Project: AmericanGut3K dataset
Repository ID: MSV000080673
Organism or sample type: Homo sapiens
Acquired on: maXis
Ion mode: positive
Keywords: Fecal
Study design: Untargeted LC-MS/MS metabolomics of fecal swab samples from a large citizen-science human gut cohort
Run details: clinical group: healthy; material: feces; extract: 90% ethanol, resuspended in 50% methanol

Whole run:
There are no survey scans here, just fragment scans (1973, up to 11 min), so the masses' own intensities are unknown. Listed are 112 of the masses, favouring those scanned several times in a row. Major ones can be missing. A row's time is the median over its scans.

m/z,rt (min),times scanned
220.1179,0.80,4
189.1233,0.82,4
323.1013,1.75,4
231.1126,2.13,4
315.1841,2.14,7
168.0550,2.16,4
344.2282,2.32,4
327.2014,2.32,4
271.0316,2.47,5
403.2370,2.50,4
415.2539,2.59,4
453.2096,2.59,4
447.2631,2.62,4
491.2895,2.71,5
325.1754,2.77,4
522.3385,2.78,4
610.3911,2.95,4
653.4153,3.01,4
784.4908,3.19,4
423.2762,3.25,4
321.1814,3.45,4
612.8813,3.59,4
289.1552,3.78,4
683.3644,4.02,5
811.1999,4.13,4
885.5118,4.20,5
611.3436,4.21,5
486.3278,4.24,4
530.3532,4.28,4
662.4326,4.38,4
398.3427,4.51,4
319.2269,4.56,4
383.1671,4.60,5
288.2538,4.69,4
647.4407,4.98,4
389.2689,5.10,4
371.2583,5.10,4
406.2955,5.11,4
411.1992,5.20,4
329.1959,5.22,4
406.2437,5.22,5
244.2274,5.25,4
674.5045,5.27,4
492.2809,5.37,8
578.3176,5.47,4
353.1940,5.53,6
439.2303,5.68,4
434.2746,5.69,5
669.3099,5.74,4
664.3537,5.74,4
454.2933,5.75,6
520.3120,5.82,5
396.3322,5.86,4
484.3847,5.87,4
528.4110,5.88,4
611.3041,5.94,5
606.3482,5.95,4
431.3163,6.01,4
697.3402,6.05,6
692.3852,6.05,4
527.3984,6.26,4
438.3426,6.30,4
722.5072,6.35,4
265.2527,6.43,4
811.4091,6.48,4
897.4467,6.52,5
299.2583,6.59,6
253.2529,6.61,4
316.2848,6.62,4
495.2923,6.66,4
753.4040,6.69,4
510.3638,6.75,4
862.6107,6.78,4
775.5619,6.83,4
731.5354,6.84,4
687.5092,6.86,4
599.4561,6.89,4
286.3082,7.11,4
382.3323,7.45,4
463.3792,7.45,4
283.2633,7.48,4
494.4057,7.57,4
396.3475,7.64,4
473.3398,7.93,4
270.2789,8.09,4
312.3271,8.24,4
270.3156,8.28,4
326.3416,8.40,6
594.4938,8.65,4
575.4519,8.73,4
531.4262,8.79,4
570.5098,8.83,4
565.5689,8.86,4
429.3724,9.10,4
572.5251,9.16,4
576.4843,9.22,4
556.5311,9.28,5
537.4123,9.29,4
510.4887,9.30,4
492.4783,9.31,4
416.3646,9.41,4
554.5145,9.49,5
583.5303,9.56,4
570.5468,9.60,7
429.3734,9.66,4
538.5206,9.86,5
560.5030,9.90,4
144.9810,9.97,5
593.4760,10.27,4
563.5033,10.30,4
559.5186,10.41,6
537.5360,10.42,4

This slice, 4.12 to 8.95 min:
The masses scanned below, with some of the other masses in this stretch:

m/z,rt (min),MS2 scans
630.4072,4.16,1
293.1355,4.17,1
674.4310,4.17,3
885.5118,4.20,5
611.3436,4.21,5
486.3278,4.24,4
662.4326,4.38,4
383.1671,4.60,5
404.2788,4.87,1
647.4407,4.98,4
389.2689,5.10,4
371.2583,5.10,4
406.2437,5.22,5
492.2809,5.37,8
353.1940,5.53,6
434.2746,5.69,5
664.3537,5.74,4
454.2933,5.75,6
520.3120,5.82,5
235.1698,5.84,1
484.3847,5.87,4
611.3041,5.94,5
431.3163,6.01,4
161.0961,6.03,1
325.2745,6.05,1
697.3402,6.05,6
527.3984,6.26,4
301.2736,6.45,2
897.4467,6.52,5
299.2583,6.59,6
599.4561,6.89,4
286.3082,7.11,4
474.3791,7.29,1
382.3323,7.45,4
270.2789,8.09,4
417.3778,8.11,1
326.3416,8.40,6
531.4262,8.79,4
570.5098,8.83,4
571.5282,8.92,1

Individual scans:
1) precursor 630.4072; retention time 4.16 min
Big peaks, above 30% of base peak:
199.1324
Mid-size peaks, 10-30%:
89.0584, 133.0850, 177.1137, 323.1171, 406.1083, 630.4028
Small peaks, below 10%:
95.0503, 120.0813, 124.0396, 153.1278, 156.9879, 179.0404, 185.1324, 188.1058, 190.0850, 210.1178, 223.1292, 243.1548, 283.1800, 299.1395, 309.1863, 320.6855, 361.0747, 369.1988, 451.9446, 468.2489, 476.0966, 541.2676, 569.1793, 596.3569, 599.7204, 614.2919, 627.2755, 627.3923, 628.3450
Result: Best ion formula, uncertain: C29H60NO13+. This scan alone may not settle the call.
Peak formulas, by exact mass: 630.4028 = C29H60NO13+ precursor; 309.1863 = C21H25O2+; 199.1324 = C11H19O3+; 190.0850 = C11H12NO2+; 188.1058 = C12H14NO+; 185.1324 = C14H17+; 177.1137 = C11H15NO+•; 153.1278 = C10H17O+

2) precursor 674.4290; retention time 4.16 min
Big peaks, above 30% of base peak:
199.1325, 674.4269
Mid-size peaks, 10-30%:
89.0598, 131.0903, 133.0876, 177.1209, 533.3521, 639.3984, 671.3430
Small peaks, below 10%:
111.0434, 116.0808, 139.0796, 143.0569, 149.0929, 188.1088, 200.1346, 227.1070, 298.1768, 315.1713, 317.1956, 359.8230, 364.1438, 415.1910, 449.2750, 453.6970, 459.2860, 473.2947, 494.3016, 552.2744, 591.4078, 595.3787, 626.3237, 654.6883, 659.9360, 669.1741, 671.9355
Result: C31H64NO14+; most likely C31H60O14 as [M+NH4]+. No structure assigned. This scan alone may not settle the call.
Peak formulas, by exact mass: 473.2947 = C21H45O11+; 364.1438 = C11H26NO12+; 317.1956 = C16H29O6+; 227.1070 = C15H15O2+; 199.1325 = C11H19O3+; 111.0434 = C6H7O2+; 89.0598 = C4H9O2+

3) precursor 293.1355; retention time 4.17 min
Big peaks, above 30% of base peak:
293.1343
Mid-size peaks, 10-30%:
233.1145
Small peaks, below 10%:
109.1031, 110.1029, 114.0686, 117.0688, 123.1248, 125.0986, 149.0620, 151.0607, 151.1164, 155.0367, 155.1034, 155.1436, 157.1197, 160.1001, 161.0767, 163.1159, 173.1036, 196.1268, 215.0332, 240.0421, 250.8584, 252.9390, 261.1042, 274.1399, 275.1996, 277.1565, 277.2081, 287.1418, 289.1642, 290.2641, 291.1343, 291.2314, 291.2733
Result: Best ion formula, uncertain: C14H22NaO5+.

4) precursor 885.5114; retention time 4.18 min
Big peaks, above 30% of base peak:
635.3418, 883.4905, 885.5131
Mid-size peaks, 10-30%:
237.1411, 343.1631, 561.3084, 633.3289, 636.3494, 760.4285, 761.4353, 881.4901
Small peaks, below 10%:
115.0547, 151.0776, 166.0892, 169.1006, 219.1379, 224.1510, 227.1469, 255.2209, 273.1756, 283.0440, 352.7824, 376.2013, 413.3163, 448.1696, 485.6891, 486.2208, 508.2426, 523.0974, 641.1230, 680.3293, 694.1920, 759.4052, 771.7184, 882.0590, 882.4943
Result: Small ions: 169.1006 C13H13+, 115.0547 C9H7+. No formula scored well. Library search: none.

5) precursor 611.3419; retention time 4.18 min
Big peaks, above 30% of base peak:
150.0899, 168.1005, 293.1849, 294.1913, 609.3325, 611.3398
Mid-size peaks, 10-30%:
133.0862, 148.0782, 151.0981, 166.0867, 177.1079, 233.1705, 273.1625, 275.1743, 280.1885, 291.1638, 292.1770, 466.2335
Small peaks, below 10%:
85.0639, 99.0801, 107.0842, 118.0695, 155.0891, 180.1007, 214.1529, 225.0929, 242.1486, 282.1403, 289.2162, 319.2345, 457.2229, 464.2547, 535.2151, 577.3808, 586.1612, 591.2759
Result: C33H47N4O7+; most likely C33H46N4O7 as [M+H]+. No structure assigned.
Peak formulas, by exact mass: 611.3398 = C33H47N4O7+ precursor; 466.2335 = C26H32N3O5+ (loss of C7H15NO2); 457.2229 = C26H33O7+ (loss of C7H14N4); 319.2345 = C14H31N4O4+; 293.1849 = C16H25N2O3+; 292.1770 = C16H24N2O3+•; 291.1638 = C11H23N4O5+; 289.2162 = C19H29O2+; 275.1743 = C16H23N2O2+; 273.1625 = C21H21+; 242.1486 = C11H20N3O3+; 180.1007 = C10H14NO2+; 166.0867 = C9H12NO2+; 151.0981 = C7H11N4+; 150.0899 = C7H10N4+•; 99.0801 = C6H11O+; 85.0639 = C5H9O+

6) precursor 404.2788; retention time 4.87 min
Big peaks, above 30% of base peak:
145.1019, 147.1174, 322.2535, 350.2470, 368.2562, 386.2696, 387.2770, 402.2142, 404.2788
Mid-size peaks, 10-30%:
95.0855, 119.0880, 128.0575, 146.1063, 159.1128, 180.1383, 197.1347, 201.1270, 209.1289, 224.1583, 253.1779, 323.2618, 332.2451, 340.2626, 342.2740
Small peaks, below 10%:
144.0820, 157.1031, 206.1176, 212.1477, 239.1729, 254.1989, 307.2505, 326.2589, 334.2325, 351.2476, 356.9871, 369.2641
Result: Ion formula C24H38NO4+; adduct and structure open.
Peak formulas, by exact mass: 404.2788 = C24H38NO4+ precursor; 387.2770 = C24H37NO3+•; 386.2696 = C24H36NO3+ (loss of H2O); 368.2562 = C24H34NO2+ (loss of 2 H2O); 350.2470 = C24H32NO+ (loss of 3 H2O); 340.2626 = C23H34NO+ (loss of CH2O2 + H2O); 323.2618 = C23H33N+•; 322.2535 = C23H32N+; 253.1779 = C15H25O3+ (loss of C9H13NO); 206.1176 = C12H16NO2+ (loss of C12H22O2); 201.1270 = C14H17O+; 180.1383 = C11H18NO+; 147.1174 = C11H15+; 95.0855 = C7H11+

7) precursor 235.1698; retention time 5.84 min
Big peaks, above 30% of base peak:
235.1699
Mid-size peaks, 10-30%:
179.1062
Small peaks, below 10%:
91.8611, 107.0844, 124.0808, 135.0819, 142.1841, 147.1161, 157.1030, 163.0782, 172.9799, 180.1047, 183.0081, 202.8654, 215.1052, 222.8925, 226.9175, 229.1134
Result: C15H23O2+; most likely C15H22O2 as [M+H]+. No structure assigned.
Structure candidates for C15H22O2 [M+H]+, most likely first: heptyl 2-methylbenzoate, CCCCCCCOC(=O)c1ccccc1C (18%); other (82%)
Peak formulas, by exact mass: 235.1699 = C15H23O2+ precursor; 179.1062 = C11H15O2+ (loss of C4H8); 147.1161 = C11H15+ (loss of C4H8O2); 107.0844 = C8H11+ (loss of C7H12O2)

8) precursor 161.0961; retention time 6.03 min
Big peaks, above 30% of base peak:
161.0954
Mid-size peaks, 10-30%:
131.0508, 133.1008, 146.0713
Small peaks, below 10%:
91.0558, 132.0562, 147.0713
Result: Ion formula C11H13O+; adduct and structure open.
Peak formulas, by exact mass: 161.0954 = C11H13O+ precursor; 146.0713 = C10H10O+•

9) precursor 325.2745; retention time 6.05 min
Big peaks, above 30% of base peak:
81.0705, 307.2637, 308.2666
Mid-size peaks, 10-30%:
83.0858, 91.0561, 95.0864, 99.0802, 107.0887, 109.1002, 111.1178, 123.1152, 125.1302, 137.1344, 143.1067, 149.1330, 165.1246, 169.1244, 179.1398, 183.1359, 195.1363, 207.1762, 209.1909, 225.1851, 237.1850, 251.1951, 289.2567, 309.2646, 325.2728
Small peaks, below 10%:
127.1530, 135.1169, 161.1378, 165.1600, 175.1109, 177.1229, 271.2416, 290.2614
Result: Ion formula C20H37O3+; adduct and structure open.
Peak formulas, by exact mass: 325.2728 = C20H37O3+ precursor; 307.2637 = C20H35O2+ (loss of H2O); 271.2416 = C20H31+ (loss of 3 H2O); 237.1850 = C15H25O2+ (loss of C5H12O); 225.1851 = C14H25O2+ (loss of C6H12O); 209.1909 = C14H25O+ (loss of C6H12O2); 195.1363 = C12H19O2+ (loss of C8H18O); 175.1109 = C12H15O+; 149.1330 = C11H17+ (loss of C9H20O3); 143.1067 = C8H15O2+ (loss of C12H22O); 135.1169 = C10H15+ (loss of C10H22O3); 109.1002 = C8H13+; 99.0802 = C6H11O+; 83.0858 = C6H11+; 81.0705 = C6H9+

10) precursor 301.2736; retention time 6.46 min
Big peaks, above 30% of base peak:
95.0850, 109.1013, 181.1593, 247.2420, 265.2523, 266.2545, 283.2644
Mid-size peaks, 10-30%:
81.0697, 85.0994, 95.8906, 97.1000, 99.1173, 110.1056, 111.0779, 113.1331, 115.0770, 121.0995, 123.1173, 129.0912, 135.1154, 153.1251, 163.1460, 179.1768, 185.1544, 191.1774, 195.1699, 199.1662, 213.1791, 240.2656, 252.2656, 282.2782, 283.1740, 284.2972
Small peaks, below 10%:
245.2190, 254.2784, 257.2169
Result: Ion formula C18H37O3+; adduct and structure open.
Structure candidates for C18H36O3 [M+H]+, most likely first: 3-hydroxyoctadecanoate, CCCCCCCCCCCCCCCC(O)CC(=O)O (9%); 10(S)-Hydroxyoctadecanoic acid, CCCCCCCCC(O)CCCCCCCCC(=O)O (7%); 9-hydroxy-octadecanoate, CCCCCCCCCC(O)CCCCCCCC(=O)O (3%); other (81%)
Peak formulas, by exact mass: 283.2644 = C18H35O2+ (loss of H2O); 265.2523 = C18H33O+ (loss of 2 H2O); 247.2420 = C18H31+ (loss of 3 H2O); 185.1544 = C11H21O2+ (loss of C7H16O); 129.0912 = C7H13O2+ (loss of C11H24O); 123.1173 = C9H15+; 113.1331 = C8H17+ (loss of C10H20O3); 109.1013 = C8H13+; 99.1173 = C7H15+; 97.1000 = C7H13+; 95.0850 = C7H11+; 81.0697 = C6H9+

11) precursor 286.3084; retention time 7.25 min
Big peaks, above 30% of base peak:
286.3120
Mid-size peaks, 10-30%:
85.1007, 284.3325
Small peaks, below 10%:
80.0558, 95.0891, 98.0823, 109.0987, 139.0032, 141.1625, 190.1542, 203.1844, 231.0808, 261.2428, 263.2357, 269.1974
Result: Small ions: 141.1625 C10H21+, 85.1007 C6H13+. No formula scored well. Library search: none.

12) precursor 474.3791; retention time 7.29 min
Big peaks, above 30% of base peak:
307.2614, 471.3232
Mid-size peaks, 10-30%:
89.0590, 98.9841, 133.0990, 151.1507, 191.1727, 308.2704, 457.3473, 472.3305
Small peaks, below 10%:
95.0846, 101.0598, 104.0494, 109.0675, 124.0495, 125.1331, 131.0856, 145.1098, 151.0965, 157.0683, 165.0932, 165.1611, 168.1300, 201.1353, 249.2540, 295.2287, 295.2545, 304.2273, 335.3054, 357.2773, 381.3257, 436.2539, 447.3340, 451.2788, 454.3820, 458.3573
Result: Small ions: 131.0856 C10H11+, 125.1331 C9H17+, 124.0495 C5H6N3O+, 104.0494 C7H6N+, 101.0598 C5H9O2+, 95.0846 C7H11+, 89.0590 C4H9O2+. No formula scored well. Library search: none.

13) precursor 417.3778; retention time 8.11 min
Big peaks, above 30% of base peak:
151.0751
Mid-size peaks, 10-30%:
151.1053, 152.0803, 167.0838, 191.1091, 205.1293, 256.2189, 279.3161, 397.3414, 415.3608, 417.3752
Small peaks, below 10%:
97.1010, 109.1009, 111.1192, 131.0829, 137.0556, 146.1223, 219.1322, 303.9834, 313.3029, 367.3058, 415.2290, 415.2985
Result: Small ions: 109.1009 C8H13+, 97.1010 C7H13+. No formula scored well. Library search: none.

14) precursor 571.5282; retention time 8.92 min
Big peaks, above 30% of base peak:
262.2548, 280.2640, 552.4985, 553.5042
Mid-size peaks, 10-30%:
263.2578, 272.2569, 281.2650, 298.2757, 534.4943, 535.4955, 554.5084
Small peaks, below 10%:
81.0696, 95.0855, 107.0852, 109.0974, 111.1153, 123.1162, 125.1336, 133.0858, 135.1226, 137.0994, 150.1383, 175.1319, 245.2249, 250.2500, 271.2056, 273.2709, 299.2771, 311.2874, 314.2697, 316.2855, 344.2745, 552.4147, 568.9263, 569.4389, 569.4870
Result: Small ions: 107.0852 C8H11+, 95.0855 C7H11+. No formula scored well. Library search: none.

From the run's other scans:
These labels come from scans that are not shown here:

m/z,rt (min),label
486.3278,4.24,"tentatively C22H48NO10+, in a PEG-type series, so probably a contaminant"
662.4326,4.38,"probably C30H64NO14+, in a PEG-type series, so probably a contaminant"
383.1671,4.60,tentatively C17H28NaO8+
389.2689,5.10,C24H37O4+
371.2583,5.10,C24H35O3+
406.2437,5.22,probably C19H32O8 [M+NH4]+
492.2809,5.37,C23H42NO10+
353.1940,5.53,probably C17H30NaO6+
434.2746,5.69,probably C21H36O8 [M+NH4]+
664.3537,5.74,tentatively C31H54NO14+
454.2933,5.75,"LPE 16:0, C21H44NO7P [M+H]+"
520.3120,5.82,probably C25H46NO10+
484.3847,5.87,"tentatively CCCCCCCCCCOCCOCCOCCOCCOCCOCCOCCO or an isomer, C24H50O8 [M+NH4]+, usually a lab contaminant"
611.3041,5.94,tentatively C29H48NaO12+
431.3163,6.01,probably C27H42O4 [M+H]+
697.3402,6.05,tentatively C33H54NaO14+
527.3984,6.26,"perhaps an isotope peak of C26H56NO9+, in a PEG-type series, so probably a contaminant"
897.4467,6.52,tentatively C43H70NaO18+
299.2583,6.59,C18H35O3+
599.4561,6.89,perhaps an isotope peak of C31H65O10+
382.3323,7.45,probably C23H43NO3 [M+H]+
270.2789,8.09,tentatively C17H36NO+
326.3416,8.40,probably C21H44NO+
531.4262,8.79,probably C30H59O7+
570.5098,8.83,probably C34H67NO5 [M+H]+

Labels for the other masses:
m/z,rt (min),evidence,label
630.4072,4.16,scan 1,"tentatively C29H60NO13+, in a PEG-type series, so probably a contaminant"
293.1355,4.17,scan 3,tentatively C14H22NaO5+
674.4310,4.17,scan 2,"probably C31H60O14 [M+NH4]+, in a PEG-type series, so probably a contaminant"
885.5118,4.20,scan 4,unknown
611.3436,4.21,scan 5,probably C33H46N4O7 [M+H]+
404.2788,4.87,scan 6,C24H38NO4+
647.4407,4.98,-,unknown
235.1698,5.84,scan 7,probably C15H22O2 [M+H]+
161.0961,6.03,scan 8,C11H13O+
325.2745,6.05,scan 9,C20H37O3+
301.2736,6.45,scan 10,C18H37O3+
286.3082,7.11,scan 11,unknown
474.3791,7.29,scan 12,unknown
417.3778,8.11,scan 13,unknown
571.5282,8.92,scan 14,unknown